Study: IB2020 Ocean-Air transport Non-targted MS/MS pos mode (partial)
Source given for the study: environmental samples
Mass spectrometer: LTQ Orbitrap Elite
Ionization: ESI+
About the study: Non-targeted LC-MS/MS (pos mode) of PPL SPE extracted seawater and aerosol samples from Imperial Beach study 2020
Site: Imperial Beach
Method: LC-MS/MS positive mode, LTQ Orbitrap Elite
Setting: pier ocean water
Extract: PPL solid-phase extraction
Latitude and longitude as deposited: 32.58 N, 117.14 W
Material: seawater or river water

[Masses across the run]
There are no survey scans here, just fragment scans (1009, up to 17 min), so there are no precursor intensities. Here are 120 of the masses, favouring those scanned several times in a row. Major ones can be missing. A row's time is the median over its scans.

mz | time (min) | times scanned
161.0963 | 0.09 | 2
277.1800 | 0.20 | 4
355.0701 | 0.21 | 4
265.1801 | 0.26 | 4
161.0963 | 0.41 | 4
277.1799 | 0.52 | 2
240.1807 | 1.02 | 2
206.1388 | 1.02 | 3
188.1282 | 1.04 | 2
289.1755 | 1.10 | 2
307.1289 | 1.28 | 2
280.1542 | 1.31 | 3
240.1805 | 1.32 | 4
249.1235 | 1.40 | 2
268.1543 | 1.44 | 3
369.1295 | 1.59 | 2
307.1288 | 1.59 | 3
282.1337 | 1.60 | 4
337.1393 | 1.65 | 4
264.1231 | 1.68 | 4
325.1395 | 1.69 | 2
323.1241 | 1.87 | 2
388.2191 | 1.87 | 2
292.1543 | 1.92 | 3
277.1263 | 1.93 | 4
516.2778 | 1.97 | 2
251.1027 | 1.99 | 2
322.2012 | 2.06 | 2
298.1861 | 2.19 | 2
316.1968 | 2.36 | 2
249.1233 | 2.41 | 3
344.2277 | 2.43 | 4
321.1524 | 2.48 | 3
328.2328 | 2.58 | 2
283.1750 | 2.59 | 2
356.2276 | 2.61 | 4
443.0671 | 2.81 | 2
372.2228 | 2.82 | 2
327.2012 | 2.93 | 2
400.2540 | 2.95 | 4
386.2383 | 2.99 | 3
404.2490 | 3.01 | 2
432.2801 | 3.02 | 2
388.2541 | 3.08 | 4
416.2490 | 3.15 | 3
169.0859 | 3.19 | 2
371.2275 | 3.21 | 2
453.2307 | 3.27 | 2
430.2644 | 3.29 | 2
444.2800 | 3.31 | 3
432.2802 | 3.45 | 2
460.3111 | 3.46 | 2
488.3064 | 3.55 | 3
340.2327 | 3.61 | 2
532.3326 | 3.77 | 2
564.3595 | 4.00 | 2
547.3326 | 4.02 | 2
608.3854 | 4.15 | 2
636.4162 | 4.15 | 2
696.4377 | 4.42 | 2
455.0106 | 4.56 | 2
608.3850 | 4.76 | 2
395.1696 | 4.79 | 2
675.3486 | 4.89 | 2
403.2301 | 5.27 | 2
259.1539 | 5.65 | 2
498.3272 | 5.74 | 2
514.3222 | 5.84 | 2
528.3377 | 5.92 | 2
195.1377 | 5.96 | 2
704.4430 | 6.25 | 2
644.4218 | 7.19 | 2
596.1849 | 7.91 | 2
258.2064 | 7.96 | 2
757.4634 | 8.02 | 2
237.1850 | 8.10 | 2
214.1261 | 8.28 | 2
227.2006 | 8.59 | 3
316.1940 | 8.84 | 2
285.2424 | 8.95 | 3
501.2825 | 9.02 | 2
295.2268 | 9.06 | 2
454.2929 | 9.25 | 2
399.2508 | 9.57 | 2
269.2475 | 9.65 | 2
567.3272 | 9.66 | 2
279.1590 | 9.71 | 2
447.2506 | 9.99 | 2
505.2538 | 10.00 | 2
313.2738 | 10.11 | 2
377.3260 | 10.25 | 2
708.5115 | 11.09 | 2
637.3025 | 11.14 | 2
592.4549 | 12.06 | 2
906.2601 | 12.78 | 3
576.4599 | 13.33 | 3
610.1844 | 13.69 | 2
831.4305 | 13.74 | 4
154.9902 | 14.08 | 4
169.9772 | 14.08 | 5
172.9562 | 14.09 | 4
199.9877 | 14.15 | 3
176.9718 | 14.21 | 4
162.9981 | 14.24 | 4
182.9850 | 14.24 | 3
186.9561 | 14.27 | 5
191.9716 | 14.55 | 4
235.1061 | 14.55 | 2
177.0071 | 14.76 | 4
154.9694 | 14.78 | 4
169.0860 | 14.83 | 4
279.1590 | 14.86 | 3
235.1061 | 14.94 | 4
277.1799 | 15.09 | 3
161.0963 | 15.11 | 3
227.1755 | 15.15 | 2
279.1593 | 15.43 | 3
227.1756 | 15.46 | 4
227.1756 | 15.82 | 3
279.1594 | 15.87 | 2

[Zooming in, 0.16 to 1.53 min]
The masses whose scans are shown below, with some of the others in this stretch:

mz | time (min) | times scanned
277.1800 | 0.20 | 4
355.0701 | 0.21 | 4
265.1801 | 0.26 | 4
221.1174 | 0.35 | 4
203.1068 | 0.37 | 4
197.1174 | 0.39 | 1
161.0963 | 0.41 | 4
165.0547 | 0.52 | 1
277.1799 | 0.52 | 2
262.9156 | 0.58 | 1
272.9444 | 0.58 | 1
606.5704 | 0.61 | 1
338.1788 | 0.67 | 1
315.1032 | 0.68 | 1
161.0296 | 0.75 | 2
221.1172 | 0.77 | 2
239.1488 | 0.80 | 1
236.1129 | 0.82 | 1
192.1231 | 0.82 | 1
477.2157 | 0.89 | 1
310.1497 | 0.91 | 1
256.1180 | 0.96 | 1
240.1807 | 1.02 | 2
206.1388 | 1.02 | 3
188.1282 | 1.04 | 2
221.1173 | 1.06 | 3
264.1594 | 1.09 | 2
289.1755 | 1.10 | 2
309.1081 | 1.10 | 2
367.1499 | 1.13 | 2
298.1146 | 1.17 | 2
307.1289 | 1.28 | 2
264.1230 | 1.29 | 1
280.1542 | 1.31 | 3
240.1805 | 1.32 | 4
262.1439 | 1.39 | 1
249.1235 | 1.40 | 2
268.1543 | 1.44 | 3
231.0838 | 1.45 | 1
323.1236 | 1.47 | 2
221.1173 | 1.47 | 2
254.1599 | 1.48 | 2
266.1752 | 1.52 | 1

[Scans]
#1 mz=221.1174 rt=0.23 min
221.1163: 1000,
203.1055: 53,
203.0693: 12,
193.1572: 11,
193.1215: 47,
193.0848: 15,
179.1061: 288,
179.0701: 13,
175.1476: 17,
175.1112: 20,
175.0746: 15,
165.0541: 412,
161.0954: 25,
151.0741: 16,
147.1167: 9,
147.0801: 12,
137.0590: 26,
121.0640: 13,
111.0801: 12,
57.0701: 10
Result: Ion formula C13H17O3+; adduct and structure open.
Peak assignments:
- 221.1163 C13H17O3+ (precursor)
- 203.1055 C13H15O2+
- 193.1215 C12H17O2+
- 179.1061 C11H15O2+
- 175.1112 C12H15O+
- 165.0541 C9H9O3+
- 161.0954 C11H13O+
- 137.0590 C8H9O2+

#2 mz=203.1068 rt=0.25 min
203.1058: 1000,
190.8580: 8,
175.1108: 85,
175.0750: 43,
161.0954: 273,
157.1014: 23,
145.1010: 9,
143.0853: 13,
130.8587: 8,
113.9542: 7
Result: Ion formula C13H15O2+; adduct and structure open.
Peak assignments:
- 203.1058 C13H15O2+ (precursor)
- 175.1108 C12H15O+
- 175.0750 C11H11O2+
- 161.0954 C11H13O+
- 157.1014 C12H13+
- 143.0853 C11H11+

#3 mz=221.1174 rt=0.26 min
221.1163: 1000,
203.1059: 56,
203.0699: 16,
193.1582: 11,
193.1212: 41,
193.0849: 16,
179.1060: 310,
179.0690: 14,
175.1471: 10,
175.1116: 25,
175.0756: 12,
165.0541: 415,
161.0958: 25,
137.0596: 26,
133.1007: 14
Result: Ion formula C13H17O3+; adduct and structure open.
Peak assignments:
- 221.1163 C13H17O3+ (precursor)
- 203.1059 C13H15O2+
- 193.1212 C12H17O2+
- 179.1060 C11H15O2+
- 175.1116 C12H15O+
- 165.0541 C9H9O3+
- 161.0958 C11H13O+
- 137.0596 C8H9O2+

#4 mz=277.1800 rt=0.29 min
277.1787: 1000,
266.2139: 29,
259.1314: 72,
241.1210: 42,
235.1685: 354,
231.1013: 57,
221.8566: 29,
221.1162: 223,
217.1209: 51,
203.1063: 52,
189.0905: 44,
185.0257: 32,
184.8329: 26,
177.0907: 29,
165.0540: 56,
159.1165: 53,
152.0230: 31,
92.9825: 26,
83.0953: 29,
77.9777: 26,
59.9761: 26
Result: Ion formula C17H25O3+; adduct and structure open.
Peak assignments:
- 277.1787 C17H25O3+ (precursor)
- 235.1685 C15H23O2+
- 221.1162 C13H17O3+
- 217.1209 C14H17O2+
- 203.1063 C13H15O2+
- 189.0905 C12H13O2+
- 177.0907 C11H13O2+
- 165.0540 C9H9O3+
- 159.1165 C12H15+
Candidates for C17H24O3 [M+H]+, with the chance of each:
- (2,6-ditert-butyl-4-formylphenyl) acetate, CC(=O)Oc1c(C(C)(C)C)cc(C=O)cc1C(C)(C)C, p=0.09
- 1-(3,5-ditert-butyl-4-hydroxyphenyl)propane-1,2-dione, CC(=O)C(=O)c1cc(C(C)(C)C)c(O)c(C(C)(C)C)c1, p=0.06
- (2,4-ditert-butyl-6-formylphenyl) acetate, CC(=O)Oc1c(C=O)cc(C(C)(C)C)cc1C(C)(C)C, p=0.04
- 3,5-Di-tert-butyl-4-hydroxycinnamic acid, (E)-, CC(C)(C)c1cc(C=CC(=O)O)cc(C(C)(C)C)c1O, p=0.04
- something else, p=0.77

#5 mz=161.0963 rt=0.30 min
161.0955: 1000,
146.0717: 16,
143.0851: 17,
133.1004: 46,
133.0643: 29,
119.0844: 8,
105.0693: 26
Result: Ion formula C11H13O+; adduct and structure open.
Peak assignments:
- 161.0955 C11H13O+ (precursor)
- 146.0717 C10H10O+•
- 143.0851 C11H11+
- 133.1004 C10H13+
- 133.0643 C9H9O+
- 119.0844 C9H11+
- 105.0693 C8H9+

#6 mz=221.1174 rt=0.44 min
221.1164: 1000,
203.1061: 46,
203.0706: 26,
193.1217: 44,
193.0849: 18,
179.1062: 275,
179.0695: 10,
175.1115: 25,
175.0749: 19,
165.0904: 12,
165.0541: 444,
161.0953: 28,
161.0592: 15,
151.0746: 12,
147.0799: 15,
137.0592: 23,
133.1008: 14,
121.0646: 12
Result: Ion formula C13H17O3+; adduct and structure open.
Peak assignments:
- 221.1164 C13H17O3+ (precursor)
- 203.1061 C13H15O2+
- 193.1217 C12H17O2+
- 193.0849 C11H13O3+
- 179.1062 C11H15O2+
- 175.1115 C12H15O+
- 175.0749 C11H11O2+
- 165.0541 C9H9O3+
- 161.0953 C11H13O+
- 137.0592 C8H9O2+

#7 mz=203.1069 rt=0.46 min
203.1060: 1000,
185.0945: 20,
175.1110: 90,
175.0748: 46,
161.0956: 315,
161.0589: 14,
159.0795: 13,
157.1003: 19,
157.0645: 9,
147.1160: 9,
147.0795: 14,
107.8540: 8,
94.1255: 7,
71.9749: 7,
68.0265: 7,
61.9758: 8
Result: Ion formula C13H15O2+; adduct and structure open.
Peak assignments:
- 203.1060 C13H15O2+ (precursor)
- 185.0945 C13H13O+
- 175.1110 C12H15O+
- 175.0748 C11H11O2+
- 161.0956 C11H13O+
- 161.0589 C10H9O2+
- 159.0795 C11H11O+
- 157.1003 C12H13+
- 147.0795 C10H11O+

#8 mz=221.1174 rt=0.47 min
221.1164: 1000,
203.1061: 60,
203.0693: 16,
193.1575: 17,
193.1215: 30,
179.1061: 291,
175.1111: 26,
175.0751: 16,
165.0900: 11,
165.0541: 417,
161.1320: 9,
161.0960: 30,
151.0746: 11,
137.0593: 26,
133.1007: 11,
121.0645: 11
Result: Ion formula C13H17O3+; adduct and structure open.
Peak assignments:
- 221.1164 C13H17O3+ (precursor)
- 203.1061 C13H15O2+
- 193.1215 C12H17O2+
- 179.1061 C11H15O2+
- 175.1111 C12H15O+
- 165.0541 C9H9O3+
- 161.0960 C11H13O+
- 137.0593 C8H9O2+

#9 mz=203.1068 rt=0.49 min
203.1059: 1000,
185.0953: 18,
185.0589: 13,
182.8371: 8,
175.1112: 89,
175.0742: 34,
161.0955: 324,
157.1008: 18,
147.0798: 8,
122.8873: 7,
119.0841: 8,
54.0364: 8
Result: Ion formula C13H15O2+; adduct and structure open.
Peak assignments:
- 203.1059 C13H15O2+ (precursor)
- 185.0953 C13H13O+
- 175.1112 C12H15O+
- 175.0742 C11H11O2+
- 161.0955 C11H13O+
- 157.1008 C12H13+

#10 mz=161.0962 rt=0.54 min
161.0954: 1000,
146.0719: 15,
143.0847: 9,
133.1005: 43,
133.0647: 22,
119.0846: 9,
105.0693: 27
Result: Ion formula C11H13O+; adduct and structure open.
Peak assignments:
- 161.0954 C11H13O+ (precursor)
- 146.0719 C10H10O+•
- 143.0847 C11H11+
- 133.1005 C10H13+
- 133.0647 C9H9O+
- 119.0846 C9H11+
- 105.0693 C8H9+

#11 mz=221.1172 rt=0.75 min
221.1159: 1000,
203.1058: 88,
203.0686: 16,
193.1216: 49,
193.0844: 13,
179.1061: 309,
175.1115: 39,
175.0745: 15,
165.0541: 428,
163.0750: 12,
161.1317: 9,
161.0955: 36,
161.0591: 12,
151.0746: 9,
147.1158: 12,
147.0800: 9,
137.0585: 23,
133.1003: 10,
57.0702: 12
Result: Ion formula C13H17O3+; adduct and structure open.
Peak assignments:
- 221.1159 C13H17O3+ (precursor)
- 203.1058 C13H15O2+
- 193.1216 C12H17O2+
- 179.1061 C11H15O2+
- 175.1115 C12H15O+
- 165.0541 C9H9O3+
- 161.0955 C11H13O+
- 137.0585 C8H9O2+

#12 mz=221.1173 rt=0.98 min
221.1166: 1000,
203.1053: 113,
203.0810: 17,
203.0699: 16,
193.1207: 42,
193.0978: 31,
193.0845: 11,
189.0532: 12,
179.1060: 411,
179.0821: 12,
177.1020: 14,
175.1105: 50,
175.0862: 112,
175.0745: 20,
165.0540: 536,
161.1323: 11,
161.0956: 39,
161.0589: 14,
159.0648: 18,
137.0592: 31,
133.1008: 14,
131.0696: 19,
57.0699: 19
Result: Ion formula probably C13H17O3+.
Peak assignments:
- 221.1166 C13H17O3+ (precursor)
- 203.1053 C13H15O2+
- 193.1207 C12H17O2+
- 179.1060 C11H15O2+
- 175.1105 C12H15O+
- 165.0540 C9H9O3+
- 161.0956 C11H13O+
- 137.0592 C8H9O2+

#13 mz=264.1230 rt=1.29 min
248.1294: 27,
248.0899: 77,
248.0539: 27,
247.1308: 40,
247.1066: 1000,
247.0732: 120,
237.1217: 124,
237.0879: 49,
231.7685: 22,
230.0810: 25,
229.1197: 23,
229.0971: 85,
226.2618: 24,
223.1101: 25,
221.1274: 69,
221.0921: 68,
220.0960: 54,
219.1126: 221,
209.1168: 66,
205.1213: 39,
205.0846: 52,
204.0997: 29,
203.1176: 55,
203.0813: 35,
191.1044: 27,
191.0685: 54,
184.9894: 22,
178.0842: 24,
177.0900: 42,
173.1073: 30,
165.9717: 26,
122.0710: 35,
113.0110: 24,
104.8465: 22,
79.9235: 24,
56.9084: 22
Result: Likely calcium adduct ion: CaC8H22N3O4+.

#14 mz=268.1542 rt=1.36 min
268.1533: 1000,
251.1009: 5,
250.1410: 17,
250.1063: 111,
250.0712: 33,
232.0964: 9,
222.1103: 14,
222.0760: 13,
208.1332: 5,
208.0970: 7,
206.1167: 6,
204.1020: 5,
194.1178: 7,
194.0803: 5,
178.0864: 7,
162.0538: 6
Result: Ion formula probably C14H22NO4+. This ion alone may not settle the call.

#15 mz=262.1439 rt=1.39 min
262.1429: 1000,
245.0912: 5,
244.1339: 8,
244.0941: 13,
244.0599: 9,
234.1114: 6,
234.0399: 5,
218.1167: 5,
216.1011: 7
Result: Ion formula probably C15H20NO3+. A better scan would help confirm this.

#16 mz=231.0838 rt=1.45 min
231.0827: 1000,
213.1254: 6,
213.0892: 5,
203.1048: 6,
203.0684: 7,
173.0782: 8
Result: Ion formula probably C8H16NaO6+. A better scan would help confirm this.

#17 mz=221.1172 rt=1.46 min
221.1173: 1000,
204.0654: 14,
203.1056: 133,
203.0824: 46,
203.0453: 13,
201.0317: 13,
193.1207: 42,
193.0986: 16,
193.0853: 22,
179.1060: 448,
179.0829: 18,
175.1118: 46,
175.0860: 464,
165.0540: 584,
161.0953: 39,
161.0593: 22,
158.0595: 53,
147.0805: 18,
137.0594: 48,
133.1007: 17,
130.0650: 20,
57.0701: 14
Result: Ion formula probably C13H17O3+.
Peak assignments:
- 221.1173 C13H17O3+ (precursor)
- 203.1056 C13H15O2+
- 193.1207 C12H17O2+
- 179.1060 C11H15O2+
- 175.1118 C12H15O+
- 165.0540 C9H9O3+
- 161.0953 C11H13O+
- 137.0594 C8H9O2+

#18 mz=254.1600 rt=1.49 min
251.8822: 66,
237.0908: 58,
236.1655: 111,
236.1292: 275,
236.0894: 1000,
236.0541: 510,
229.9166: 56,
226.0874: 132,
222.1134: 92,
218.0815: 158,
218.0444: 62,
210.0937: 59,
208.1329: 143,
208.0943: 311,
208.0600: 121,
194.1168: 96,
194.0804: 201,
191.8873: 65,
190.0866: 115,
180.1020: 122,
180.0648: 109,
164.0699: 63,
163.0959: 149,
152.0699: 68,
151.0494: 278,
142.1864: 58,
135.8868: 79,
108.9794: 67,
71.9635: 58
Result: Ion formula C10H24NO6+; adduct and structure open. A better scan would help confirm this.

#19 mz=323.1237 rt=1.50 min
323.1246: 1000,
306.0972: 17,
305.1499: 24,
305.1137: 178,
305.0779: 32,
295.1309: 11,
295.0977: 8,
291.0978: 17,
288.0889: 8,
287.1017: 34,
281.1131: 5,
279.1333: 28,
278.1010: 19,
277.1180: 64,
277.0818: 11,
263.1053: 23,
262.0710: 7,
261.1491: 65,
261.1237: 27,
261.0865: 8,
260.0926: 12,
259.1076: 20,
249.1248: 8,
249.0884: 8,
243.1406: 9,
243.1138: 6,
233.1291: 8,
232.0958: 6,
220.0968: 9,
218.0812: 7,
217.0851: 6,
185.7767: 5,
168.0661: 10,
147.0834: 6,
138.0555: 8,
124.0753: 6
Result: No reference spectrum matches. Formula: undetermined. Precursor loses 2 H2O to 287.1017, CO2 to 279.1333, CH2O2 to 277.1180, CH2O2 + H2O to 259.1076.

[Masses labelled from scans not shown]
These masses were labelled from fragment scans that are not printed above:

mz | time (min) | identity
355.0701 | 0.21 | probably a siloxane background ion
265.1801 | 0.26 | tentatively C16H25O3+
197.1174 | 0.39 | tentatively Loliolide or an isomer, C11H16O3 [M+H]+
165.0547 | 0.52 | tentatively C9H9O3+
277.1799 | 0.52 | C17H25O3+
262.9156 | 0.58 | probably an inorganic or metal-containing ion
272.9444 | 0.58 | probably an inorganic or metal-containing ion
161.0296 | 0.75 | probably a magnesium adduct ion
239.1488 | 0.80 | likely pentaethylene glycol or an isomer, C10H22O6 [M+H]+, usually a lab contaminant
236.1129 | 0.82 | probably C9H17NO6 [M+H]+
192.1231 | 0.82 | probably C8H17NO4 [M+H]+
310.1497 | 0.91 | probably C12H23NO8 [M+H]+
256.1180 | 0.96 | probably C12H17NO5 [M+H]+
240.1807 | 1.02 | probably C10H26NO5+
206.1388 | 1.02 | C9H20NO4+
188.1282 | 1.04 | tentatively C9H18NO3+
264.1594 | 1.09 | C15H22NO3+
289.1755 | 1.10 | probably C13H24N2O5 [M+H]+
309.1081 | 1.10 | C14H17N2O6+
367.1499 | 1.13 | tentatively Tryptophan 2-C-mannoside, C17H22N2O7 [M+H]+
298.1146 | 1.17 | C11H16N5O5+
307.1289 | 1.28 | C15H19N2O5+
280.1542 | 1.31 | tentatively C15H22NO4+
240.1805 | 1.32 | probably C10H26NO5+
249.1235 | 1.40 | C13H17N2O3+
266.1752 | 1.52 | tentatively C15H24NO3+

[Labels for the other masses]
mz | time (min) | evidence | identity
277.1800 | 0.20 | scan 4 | C17H25O3+
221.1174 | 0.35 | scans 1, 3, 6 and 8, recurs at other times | C13H17O3+ (perhaps background, or a peak's tail)
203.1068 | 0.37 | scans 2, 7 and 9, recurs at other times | C13H15O2+ (perhaps background, or a peak's tail)
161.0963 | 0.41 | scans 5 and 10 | C11H13O+
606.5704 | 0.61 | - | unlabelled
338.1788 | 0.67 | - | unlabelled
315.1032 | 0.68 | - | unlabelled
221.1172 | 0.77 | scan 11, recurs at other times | C13H17O3+ (perhaps background, or a peak's tail)
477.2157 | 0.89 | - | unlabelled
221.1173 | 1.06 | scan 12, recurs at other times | tentatively C13H17O3+ (perhaps background, or a peak's tail)
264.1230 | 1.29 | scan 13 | probably a calcium adduct ion
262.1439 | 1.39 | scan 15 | tentatively C15H20NO3+
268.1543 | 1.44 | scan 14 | tentatively C14H22NO4+
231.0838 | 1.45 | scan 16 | tentatively C8H16NaO6+
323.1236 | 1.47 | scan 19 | unlabelled
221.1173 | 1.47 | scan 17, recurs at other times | tentatively C13H17O3+ (perhaps background, or a peak's tail)
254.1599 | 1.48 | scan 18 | probably C10H24NO6+